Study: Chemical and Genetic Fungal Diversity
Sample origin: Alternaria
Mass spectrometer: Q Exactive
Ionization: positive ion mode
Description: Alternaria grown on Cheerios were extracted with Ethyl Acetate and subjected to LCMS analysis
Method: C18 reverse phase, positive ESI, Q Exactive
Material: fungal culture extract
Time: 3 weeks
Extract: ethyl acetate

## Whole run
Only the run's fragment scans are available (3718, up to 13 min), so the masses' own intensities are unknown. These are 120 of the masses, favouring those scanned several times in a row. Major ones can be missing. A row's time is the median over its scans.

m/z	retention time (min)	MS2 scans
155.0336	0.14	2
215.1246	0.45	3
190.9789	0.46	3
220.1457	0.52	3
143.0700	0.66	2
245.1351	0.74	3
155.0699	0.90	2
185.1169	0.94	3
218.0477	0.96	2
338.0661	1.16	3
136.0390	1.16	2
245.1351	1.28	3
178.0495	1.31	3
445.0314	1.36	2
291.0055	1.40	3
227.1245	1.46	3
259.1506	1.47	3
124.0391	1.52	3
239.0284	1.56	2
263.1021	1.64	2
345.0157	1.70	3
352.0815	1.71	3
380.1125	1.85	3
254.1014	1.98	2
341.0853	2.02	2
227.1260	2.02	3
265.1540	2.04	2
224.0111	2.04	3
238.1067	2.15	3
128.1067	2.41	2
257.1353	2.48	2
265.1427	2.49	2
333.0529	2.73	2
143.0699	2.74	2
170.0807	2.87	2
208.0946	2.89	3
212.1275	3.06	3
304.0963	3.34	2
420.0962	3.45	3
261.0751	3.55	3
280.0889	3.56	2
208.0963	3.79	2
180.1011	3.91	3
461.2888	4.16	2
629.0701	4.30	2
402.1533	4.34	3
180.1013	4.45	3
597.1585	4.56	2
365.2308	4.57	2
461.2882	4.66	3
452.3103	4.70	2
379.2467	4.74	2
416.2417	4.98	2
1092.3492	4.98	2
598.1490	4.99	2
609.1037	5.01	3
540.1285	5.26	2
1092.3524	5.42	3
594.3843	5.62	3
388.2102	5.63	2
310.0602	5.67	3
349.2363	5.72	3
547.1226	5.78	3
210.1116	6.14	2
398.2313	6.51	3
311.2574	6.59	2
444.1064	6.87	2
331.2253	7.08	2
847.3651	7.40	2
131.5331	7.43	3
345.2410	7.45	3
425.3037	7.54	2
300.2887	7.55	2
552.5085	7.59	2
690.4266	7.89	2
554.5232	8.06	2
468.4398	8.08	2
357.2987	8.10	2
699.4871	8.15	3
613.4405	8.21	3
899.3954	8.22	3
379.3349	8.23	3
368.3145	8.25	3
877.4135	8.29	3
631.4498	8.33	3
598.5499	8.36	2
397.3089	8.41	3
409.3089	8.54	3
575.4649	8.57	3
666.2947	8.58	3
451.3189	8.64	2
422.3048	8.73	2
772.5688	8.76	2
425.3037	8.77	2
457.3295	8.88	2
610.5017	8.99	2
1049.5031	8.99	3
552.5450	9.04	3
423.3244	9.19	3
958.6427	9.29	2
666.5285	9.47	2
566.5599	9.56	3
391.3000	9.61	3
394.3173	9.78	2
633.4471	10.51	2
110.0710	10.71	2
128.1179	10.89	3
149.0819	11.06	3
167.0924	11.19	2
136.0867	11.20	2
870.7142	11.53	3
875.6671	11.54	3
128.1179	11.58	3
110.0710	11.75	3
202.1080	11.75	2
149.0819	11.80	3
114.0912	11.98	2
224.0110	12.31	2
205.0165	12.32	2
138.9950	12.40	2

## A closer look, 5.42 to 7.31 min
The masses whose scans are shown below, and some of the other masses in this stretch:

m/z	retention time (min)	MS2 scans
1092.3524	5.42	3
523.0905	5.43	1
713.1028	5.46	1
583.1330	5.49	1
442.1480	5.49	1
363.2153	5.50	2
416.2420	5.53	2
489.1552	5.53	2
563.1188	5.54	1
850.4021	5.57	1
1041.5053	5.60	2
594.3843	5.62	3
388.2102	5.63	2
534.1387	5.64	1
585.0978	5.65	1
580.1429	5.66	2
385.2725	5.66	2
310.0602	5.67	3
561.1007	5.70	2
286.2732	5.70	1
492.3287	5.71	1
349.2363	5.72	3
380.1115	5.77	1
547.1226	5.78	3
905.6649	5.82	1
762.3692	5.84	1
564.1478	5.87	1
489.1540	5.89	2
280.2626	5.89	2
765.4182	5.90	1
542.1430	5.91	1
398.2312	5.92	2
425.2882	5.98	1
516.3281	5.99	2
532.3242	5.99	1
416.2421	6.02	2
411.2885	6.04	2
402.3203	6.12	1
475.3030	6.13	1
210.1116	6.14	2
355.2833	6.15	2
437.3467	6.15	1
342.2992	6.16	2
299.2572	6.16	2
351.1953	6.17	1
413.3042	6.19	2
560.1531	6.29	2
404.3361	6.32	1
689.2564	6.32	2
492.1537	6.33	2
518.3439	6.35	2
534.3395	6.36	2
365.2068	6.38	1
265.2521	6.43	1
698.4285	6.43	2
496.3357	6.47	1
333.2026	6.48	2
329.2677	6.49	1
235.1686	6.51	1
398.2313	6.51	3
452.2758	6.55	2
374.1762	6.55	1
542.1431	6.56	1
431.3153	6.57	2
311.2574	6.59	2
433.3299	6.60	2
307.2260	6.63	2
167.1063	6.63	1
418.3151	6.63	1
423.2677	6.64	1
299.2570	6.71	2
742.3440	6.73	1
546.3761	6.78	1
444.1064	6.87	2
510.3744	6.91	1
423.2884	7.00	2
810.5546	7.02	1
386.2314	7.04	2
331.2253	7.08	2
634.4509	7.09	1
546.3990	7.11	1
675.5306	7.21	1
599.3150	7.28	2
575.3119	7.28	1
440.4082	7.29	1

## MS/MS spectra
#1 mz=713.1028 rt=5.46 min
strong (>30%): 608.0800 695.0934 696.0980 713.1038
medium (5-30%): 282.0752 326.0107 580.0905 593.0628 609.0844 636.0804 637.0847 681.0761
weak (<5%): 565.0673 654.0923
Ion C25H20F3N8O14+; neutral C25H19F3N8O14, RDBE 19; structure open.
Peak assignments:
- 713.1038 = C25H20F3N8O14+ precursor
- 695.0934 = C25H18F3N8O13+ (loss of H2O)
- 681.0761 = C24H16F3N8O13+ (loss of CH4O)

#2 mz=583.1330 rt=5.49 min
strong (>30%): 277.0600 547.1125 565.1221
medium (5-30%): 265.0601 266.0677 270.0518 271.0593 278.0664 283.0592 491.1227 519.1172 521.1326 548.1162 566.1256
Ion C21H21F2N8O10+; neutral C21H20F2N8O10, RDBE 15; structure open.
Peak assignments:
- 565.1221 = C21H19F2N8O9+ (loss of H2O)
- 547.1125 = C21H17F2N8O8+ (loss of 2 H2O)
- 521.1326 = C20H19F2N8O7+ (loss of CH2O3)
- 519.1172 = C20H17F2N8O7+ (loss of CH2O2 + H2O)
- 491.1227 = C19H17F2N8O6+ (loss of C2H4O4)

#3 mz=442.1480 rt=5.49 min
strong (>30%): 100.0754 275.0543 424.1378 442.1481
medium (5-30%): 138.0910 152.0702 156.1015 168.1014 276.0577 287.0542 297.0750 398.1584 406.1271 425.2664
Ion formula probably C23H24NO8+. Confidence 0.53.
Peak assignments:
- 442.1481 = C23H24NO8+ precursor
- 424.1378 = C23H22NO7+ (loss of H2O)
- 406.1271 = C23H20NO6+ (loss of 2 H2O)
- 398.1584 = C22H24NO6+ (loss of CO2)
- 297.0750 = C17H13O5+ (loss of C6H11NO3)
- 287.0542 = C15H11O6+ (loss of C8H13NO2)
- 275.0543 = C14H11O6+ (loss of C9H13NO2)
- 168.1014 = C9H14NO2+
- 156.1015 = C8H14NO2+
- 152.0702 = C8H10NO2+
- 138.0910 = C8H12NO+
- 100.0754 = C5H10NO+

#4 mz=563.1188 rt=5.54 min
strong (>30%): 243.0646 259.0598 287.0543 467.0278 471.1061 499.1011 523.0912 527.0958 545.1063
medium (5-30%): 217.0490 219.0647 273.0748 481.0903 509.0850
Likely formula C29H22O12 ([M+H]+, ion C29H23O12+). Confidence 0.96.
Peak assignments:
- 545.1063 = C29H21O11+ (loss of H2O)
- 527.0958 = C29H19O10+ (loss of 2 H2O)
- 509.0850 = C29H17O9+ (loss of 3 H2O)
- 499.1011 = C28H19O9+ (loss of CH2O2 + H2O)
- 481.0903 = C28H17O8+
- 471.1061 = C27H19O8+ (loss of C2H4O4)
- 287.0543 = C15H11O6+
- 273.0748 = C15H13O5+
- 259.0598 = C14H11O5+
- 243.0646 = C14H11O4+
- 219.0647 = C12H11O4+
- 217.0490 = C12H9O4+

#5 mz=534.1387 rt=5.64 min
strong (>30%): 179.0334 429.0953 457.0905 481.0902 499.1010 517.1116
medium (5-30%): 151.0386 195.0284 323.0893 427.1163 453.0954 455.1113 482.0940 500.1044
Likely formula C28H20O10 ([M+NH4]+, ion C28H24NO10+). Confidence 0.99.
Peak assignments:
- 517.1116 = C28H21O10+ (loss of NH3)
- 499.1010 = C28H19O9+ (loss of H2O + NH3)
- 481.0902 = C28H17O8+ (loss of 2 H2O + NH3)
- 457.0905 = C26H17O8+ (loss of C2H7NO2)
- 455.1113 = C27H19O7+ (loss of CH5NO3)
- 453.0954 = C27H17O7+
- 429.0953 = C25H17O7+ (loss of C3H7NO3)
- 427.1163 = C26H19O6+ (loss of C2H5NO4)
- 195.0284 = C9H7O5+
- 179.0334 = C9H7O4+
- 151.0386 = C8H7O3+

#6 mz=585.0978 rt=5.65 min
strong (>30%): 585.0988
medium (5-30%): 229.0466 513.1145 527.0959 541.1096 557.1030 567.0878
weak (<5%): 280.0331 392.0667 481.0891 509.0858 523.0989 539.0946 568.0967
Likely formula C29H22O12 ([M+Na]+, ion C29H22NaO12+). Confidence 0.94.
Peak assignments:
- 585.0988 = C29H22NaO12+ precursor
- 568.0967 = C29H21NaO11+•
- 567.0878 = C29H20NaO11+ (loss of H2O)
- 557.1030 = C28H22NaO11+ (loss of CO)
- 541.1096 = C28H22NaO10+ (loss of CO2)
- 539.0946 = C28H20NaO10+ (loss of CH2O2)
- 527.0959 = C29H19O10+
- 523.0989 = C28H20NaO9+ (loss of CH2O3)
- 513.1145 = C27H22NaO9+ (loss of C2O3)
- 509.0858 = C29H17O9+
- 280.0331 = C14H9NaO5+•
- 229.0466 = C11H10NaO4+

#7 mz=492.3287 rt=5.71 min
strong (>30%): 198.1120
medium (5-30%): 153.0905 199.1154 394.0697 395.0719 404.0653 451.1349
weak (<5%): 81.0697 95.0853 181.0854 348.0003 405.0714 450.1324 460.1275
Ion formula probably C28H46NO6+. Confidence 0.63.
Peak assignments:
- 198.1120 = C10H16NO3+
- 181.0854 = C10H13O3+
- 153.0905 = C9H13O2+
- 95.0853 = C7H11+

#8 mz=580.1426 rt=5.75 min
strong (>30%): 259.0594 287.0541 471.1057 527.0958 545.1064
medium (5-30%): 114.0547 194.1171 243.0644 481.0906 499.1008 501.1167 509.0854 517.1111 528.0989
Elutes with scan 6, and the two masses fit one molecule, C29H22O12, as [M+Na]+ there and [M+NH4]+ here. That would make the ion C29H26NO12+.
Peak assignments:
- 545.1064 = C29H21O11+ (loss of H2O + NH3)
- 527.0958 = C29H19O10+ (loss of 2 H2O + NH3)
- 517.1111 = C28H21O10+ (loss of CH5NO2)
- 509.0854 = C29H17O9+
- 501.1167 = C28H21O9+ (loss of CH5NO3)
- 499.1008 = C28H19O9+
- 481.0906 = C28H17O8+
- 471.1057 = C27H19O8+ (loss of C2H7NO4)
- 287.0541 = C15H11O6+
- 259.0594 = C14H11O5+
- 243.0644 = C14H11O4+
- 194.1171 = C11H16NO2+

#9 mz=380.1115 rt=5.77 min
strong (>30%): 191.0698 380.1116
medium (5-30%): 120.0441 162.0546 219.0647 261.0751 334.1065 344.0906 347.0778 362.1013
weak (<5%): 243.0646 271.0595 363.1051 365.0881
Likely formula C21H17NO6 ([M+H]+, ion C21H18NO6+). Confidence 0.91.
Peak assignments:
- 380.1116 = C21H18NO6+ precursor
- 362.1013 = C21H16NO5+ (loss of H2O)
- 347.0778 = C20H13NO5+•
- 344.0906 = C21H14NO4+ (loss of 2 H2O)
- 334.1065 = C20H16NO4+ (loss of CH2O2)
- 271.0595 = C15H11O5+ (loss of C6H7NO)
- 261.0751 = C14H13O5+ (loss of C7H5NO)
- 243.0646 = C14H11O4+ (loss of C7H7NO2)
- 219.0647 = C12H11O4+ (loss of C9H7NO2)
- 191.0698 = C11H11O3+ (loss of C10H7NO3)
- 162.0546 = C9H8NO2+
- 120.0441 = C7H6NO+

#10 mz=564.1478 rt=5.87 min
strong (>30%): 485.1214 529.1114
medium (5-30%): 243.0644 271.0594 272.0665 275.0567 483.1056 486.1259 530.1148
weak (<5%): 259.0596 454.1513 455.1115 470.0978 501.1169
Likely formula C29H22O11 ([M+NH4]+, ion C29H26NO11+). Confidence 0.97.
Peak assignments:
- 529.1114 = C29H21O10+ (loss of H2O + NH3)
- 485.1214 = C28H21O8+ (loss of CH5NO3)
- 483.1056 = C28H19O8+
- 271.0594 = C15H11O5+
- 243.0644 = C14H11O4+

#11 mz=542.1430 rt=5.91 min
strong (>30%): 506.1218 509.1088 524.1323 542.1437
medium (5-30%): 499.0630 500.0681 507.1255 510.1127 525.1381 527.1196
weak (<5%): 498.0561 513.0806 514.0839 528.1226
Ion formula C30H24NO9+; adduct and structure open. Confidence 0.97.
Peak assignments:
- 542.1437 = C30H24NO9+ precursor
- 527.1196 = C29H21NO9+•
- 524.1323 = C30H22NO8+ (loss of H2O)
- 509.1088 = C29H19NO8+•
- 506.1218 = C30H20NO7+ (loss of 2 H2O)

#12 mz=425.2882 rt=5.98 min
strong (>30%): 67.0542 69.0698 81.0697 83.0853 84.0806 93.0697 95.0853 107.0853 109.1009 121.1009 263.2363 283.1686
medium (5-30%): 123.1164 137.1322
Neutral losses: C6H10O5 to 263.2363. By mass alone: 137.1322 C10H17+, 123.1164 C9H15+, 121.1009 C9H13+, 109.1009 C8H13+, 107.0853 C8H11+, 95.0853 C7H11+, 93.0697 C7H9+, 84.0806 C5H10N+, 83.0853 C6H11+, 81.0697 C6H9+, 69.0698 C5H9+, 67.0542 C5H7+. Often a marker: 84.0806 (lysine or pipecolate immonium); isomers are possible. Formula: undetermined. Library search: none.

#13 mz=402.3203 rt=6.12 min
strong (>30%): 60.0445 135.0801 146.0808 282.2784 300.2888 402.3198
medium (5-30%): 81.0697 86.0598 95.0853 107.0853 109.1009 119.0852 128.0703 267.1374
Ion formula C22H44NO5+; adduct and structure open. Confidence 0.93.
Peak assignments:
- 402.3198 = C22H44NO5+ precursor
- 300.2888 = C18H38NO2+ (loss of C4H6O3)
- 282.2784 = C18H36NO+ (loss of C4H8O4)
- 146.0808 = C6H12NO3+
- 135.0801 = C9H11O+
- 128.0703 = C6H10NO2+
- 119.0852 = C9H11+
- 109.1009 = C8H13+
- 107.0853 = C8H11+
- 95.0853 = C7H11+
- 86.0598 = C4H8NO+
- 81.0697 = C6H9+
- 60.0445 = C2H6NO+

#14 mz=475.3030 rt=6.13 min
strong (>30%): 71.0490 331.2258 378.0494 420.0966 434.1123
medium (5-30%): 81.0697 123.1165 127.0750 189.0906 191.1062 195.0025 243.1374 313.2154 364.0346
Likely formula C24H44N4O3 ([M+K]+, ion C24H44KN4O3+). Confidence 0.92. Likely class: Carboxylic acids and derivatives. Another ion of the same compound would help confirm this.
Peak assignments:
- 313.2154 = C21H29O2+
- 243.1374 = C16H19O2+
- 191.1062 = C12H15O2+
- 189.0906 = C12H13O2+
- 127.0750 = C7H11O2+
- 123.1165 = C9H15+
- 81.0697 = C6H9+
- 71.0490 = C4H7O+

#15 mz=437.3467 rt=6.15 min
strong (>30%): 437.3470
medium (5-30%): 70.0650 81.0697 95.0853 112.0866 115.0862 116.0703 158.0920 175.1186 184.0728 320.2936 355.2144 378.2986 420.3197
Comes out with scan 14, and together they fit one molecule, C24H44N4O3, as [M+K]+ there and [M+H]+ here. C24H44N4O3, [M+H]+: FA 18:2 amide of arginine or an isomer (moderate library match). The chain is known only by its carbons and double bonds. Class: N-acyl amide.
Peak assignments:
- 437.3470 = C24H45N4O3+ precursor
- 378.2986 = C23H40NO3+ (loss of CH5N3)
- 175.1186 = C6H15N4O2+
- 158.0920 = C6H12N3O2+
- 116.0703 = C5H10NO2+
- 115.0862 = C5H11N2O+
- 112.0866 = C5H10N3+
- 95.0853 = C7H11+
- 81.0697 = C6H9+
- 70.0650 = C4H8N+

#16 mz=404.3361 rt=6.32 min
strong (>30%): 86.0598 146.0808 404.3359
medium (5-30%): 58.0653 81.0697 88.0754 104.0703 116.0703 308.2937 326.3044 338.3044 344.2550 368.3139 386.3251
Ion formula C22H46NO5+; adduct and structure open. Confidence 0.98.
Peak assignments:
- 404.3359 = C22H46NO5+ precursor
- 386.3251 = C22H44NO4+ (loss of H2O)
- 368.3139 = C22H42NO3+ (loss of 2 H2O)
- 338.3044 = C21H40NO2+
- 326.3044 = C20H40NO2+ (loss of C2H6O3)
- 308.2937 = C20H38NO+
- 146.0808 = C6H12NO3+
- 116.0703 = C5H10NO2+
- 104.0703 = C4H10NO2+
- 88.0754 = C4H10NO+
- 86.0598 = C4H8NO+
- 81.0697 = C6H9+
- 58.0653 = C3H8N+

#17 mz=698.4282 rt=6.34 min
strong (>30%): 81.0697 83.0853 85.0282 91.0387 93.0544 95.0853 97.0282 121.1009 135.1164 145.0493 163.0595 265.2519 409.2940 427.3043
Likely formula C33H60O14 ([M+NH4]+, ion C33H64NO14+). Confidence 0.86.
Peak assignments:
- 427.3043 = C24H43O6+
- 265.2519 = C18H33O+
- 163.0595 = C6H11O5+
- 145.0493 = C6H9O4+
- 135.1164 = C10H15+
- 121.1009 = C9H13+
- 97.0282 = C5H5O2+
- 95.0853 = C7H11+
- 93.0544 = C3H9O3+
- 91.0387 = C3H7O3+
- 85.0282 = C4H5O2+
- 83.0853 = C6H11+
- 81.0697 = C6H9+

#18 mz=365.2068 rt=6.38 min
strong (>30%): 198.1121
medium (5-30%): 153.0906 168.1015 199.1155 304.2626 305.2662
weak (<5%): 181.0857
Ion formula probably C22H30NaO3+. Another ion of the same compound would help confirm this. Some main peaks are unassigned, so the spectrum may be mixed.

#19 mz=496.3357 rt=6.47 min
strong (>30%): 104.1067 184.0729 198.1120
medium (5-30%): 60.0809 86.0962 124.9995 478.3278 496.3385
Ion formula C24H51NO7P+; adduct and structure open. Confidence 1.00. Likely class: Glycerophospholipids.
Peak assignments:
- 496.3385 = C24H51NO7P+ precursor
- 478.3278 = C24H49NO6P+ (loss of H2O)
- 198.1120 = C10H16NO3+
- 184.0729 = C5H15NO4P+
- 124.9995 = C2H6O4P+
- 104.1067 = C5H14NO+
- 86.0962 = C5H12N+
- 60.0809 = C3H10N+

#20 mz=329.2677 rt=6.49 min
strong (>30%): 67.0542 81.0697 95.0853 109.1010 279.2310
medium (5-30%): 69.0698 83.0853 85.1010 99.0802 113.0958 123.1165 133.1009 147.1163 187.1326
Level 3: related to FA 18:1;O2, with +CH2 (+14.0157 Da). That gives C19H36O4 ([M+H]+). Probably one more CH2 (methylated form or homolog); the site is not known. Treat the relationship as a lead only.
Peak assignments:
- 279.2310 = C18H31O2+
- 187.1326 = C10H19O3+ (loss of C9H18O)
- 147.1163 = C11H15+
- 133.1009 = C10H13+
- 123.1165 = C9H15+
- 113.0958 = C7H13O+
- 109.1010 = C8H13+
- 99.0802 = C6H11O+
- 95.0853 = C7H11+
- 85.1010 = C6H13+
- 83.0853 = C6H11+
- 81.0697 = C6H9+
- 69.0698 = C5H9+
- 67.0542 = C5H7+

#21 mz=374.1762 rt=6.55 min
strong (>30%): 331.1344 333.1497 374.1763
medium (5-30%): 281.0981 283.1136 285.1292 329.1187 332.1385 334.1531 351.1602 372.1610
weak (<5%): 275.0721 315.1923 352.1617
Likely iron adduct ion: FeC17H35N2OCl+. Confidence 0.57.

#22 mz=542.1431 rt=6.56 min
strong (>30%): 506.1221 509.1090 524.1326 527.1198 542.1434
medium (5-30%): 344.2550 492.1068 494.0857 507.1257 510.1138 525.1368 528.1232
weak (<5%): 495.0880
Likely formula C30H23NO9 ([M+H]+, ion C30H24NO9+). Confidence 0.94.
Peak assignments:
- 542.1434 = C30H24NO9+ precursor
- 527.1198 = C29H21NO9+•
- 524.1326 = C30H22NO8+ (loss of H2O)
- 509.1090 = C29H19NO8+•
- 506.1221 = C30H20NO7+ (loss of 2 H2O)
- 494.0857 = C28H16NO8+
- 492.1068 = C29H18NO7+
Structure candidates for C30H23NO9 [M+H]+, most likely first:
- CC=CC=Cc1cc2cc3c(c(O)c2c(=O)[nH]1)C1(CC3)C(=O)c2c(O)c3c(c(O)c2C1O)C(=O)C=C(OC)C3=O, p=0.22
- COC1=C(C(=O)O)C(C)C2(O)C3Nc4c(cc(O)c5c4C(=O)c4c(O)ccc(O)c4C5=O)C2C1c1ccccc13, p=0.06
- not listed, p=0.72

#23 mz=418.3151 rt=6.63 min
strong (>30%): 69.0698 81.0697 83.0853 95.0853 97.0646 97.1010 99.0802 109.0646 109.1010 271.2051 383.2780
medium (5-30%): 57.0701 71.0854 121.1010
Likely formula C22H40O6 ([M+NH4]+, ion C22H44NO6+). Confidence 0.99.
Peak assignments:
- 383.2780 = C22H39O5+ (loss of H2O + NH3)
- 271.2051 = C19H27O+
- 121.1010 = C9H13+
- 109.1010 = C8H13+
- 109.0646 = C7H9O+
- 99.0802 = C6H11O+
- 97.1010 = C7H13+
- 97.0646 = C6H9O+
- 95.0853 = C7H11+
- 83.0853 = C6H11+
- 81.0697 = C6H9+
- 71.0854 = C5H11+
- 69.0698 = C5H9+
- 57.0701 = C4H9+

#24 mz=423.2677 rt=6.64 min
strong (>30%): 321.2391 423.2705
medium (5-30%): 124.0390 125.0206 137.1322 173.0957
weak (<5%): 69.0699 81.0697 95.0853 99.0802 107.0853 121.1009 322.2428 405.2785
By mass alone: 137.1322 C10H17+, 124.0390 C6H6NO2+, 121.1009 C9H13+, 107.0853 C8H11+, 99.0802 C6H11O+, 95.0853 C7H11+, 81.0697 C6H9+, 69.0699 C5H9+. Formula: undetermined. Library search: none.

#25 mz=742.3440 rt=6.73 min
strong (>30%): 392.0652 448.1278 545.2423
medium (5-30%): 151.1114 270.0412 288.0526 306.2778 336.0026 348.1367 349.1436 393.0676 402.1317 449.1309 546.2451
By mass alone: 151.1114 C10H15O+. Tentative formulas, best first: C43H49N3NaO7+, score 0.08. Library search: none.

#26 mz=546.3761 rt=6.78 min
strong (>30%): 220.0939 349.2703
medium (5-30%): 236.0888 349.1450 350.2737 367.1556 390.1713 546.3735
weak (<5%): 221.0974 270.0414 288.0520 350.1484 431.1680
Ion formula probably C30H53NNaO6+. Another ion of the same compound would help confirm this. Confidence 0.75.
Peak assignments:
- 546.3735 = C30H53NNaO6+ precursor
- 349.2703 = C20H38NaO3+ (loss of C10H15NO3)
- 236.0888 = C10H15NNaO4+
- 220.0939 = C10H15NNaO3+

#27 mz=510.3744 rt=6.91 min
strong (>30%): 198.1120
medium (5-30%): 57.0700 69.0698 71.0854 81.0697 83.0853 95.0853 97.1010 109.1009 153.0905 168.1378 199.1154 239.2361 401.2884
By mass alone: 168.1378 C10H18NO+, 109.1009 C8H13+, 97.1010 C7H13+, 95.0853 C7H11+, 83.0853 C6H11+, 81.0697 C6H9+, 71.0854 C5H11+, 69.0698 C5H9+, 57.0700 C4H9+. Formula: undetermined. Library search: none.

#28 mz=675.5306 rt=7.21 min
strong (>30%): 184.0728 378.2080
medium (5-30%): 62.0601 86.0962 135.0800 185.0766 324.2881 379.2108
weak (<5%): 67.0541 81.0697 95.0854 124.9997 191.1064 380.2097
By mass alone: 135.0800 C9H11O+, 86.0962 C5H12N+, 62.0601 C2H8NO+. Formula: undetermined. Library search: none.

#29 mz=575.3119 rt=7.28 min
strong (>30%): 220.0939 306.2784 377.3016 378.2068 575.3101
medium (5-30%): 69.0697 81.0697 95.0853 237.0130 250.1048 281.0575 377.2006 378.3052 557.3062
By mass alone: 95.0853 C7H11+, 81.0697 C6H9+, 69.0697 C5H9+. Formula: undetermined. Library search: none.

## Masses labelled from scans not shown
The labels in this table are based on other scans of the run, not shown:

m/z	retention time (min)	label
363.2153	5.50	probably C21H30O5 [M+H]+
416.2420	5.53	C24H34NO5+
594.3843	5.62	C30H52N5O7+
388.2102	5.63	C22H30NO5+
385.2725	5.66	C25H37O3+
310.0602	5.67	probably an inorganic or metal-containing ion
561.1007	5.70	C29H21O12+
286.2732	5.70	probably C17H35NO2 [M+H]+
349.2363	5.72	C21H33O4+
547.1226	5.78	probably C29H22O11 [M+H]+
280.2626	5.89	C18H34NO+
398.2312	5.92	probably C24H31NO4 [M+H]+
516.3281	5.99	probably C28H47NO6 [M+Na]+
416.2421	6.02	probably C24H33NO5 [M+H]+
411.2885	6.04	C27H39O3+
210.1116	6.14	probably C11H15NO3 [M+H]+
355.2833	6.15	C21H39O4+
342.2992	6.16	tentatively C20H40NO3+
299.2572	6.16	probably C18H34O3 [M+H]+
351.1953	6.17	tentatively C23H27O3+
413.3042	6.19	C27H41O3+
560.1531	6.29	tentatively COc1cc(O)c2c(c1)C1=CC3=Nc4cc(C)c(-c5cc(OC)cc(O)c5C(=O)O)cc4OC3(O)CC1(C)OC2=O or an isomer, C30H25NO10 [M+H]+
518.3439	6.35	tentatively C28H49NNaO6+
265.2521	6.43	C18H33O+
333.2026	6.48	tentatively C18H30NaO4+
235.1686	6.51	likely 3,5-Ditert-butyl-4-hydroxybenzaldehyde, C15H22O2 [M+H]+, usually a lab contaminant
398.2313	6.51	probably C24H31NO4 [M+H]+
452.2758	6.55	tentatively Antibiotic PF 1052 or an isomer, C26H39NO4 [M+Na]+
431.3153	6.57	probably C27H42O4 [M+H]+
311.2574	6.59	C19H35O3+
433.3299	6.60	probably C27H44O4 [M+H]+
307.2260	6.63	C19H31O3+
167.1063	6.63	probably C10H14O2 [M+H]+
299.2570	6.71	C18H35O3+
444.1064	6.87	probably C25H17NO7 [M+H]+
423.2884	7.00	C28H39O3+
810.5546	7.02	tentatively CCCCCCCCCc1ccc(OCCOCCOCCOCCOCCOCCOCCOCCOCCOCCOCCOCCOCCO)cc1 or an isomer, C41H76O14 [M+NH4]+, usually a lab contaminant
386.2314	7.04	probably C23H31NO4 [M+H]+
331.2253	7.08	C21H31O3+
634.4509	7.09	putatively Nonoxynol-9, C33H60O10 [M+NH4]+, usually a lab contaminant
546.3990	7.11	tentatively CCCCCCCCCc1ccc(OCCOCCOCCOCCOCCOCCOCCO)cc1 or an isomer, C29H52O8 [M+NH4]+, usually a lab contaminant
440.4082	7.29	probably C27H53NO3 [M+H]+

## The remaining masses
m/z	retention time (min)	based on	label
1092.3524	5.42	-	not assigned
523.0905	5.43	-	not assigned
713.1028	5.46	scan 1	C25H20F3N8O14+
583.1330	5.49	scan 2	C21H21F2N8O10+
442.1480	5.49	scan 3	tentatively C23H24NO8+
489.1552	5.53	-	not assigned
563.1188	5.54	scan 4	probably C29H22O12 [M+H]+
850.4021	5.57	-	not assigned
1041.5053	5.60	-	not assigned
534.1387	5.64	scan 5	probably C28H20O10 [M+NH4]+
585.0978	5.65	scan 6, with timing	probably [M+Na]+ of the molecule that gives 580.1429 (C29H22O12)
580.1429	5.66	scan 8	probably C29H22O12 [M+NH4]+
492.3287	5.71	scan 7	tentatively C28H46NO6+
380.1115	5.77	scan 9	probably C21H17NO6 [M+H]+
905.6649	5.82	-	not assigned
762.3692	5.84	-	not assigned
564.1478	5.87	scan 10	probably C29H22O11 [M+NH4]+
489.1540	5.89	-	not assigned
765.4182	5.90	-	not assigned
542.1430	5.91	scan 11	C30H24NO9+
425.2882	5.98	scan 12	not assigned
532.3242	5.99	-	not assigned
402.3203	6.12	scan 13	C22H44NO5+
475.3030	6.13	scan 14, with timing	probably [M+K]+ of the molecule that gives 437.3467 (tentatively FA 18:2 amide of arginine or an isomer)
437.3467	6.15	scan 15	tentatively FA 18:2 amide of arginine or an isomer, C24H44N4O3 [M+H]+
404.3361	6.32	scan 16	C22H46NO5+
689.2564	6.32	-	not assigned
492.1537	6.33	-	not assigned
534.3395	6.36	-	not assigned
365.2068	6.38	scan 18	tentatively C22H30NaO3+ (the spectrum may be mixed)
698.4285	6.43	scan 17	probably C33H60O14 [M+NH4]+
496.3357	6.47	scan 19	C24H51NO7P+
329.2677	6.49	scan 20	probably C19H36O4 [M+H]+
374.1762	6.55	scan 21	probably an iron adduct ion
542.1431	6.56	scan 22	probably C30H23NO9 [M+H]+
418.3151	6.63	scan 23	probably C22H40O6 [M+NH4]+
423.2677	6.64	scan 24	not assigned
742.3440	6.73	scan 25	not assigned
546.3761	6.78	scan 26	tentatively C30H53NNaO6+
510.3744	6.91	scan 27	not assigned
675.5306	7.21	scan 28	not assigned
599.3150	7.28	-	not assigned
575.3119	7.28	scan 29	not assigned

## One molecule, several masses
- At 5.66 min, 2 masses probably come from one molecule, C29H22O12: 580.1429 [M+NH4]+ and 585.0978 [M+Na]+.
- At 6.15 min, 2 masses probably come from one molecule, tentatively FA 18:2 amide of arginine or an isomer (C24H44N4O3): 437.3467 [M+H]+ and 475.3030 [M+K]+.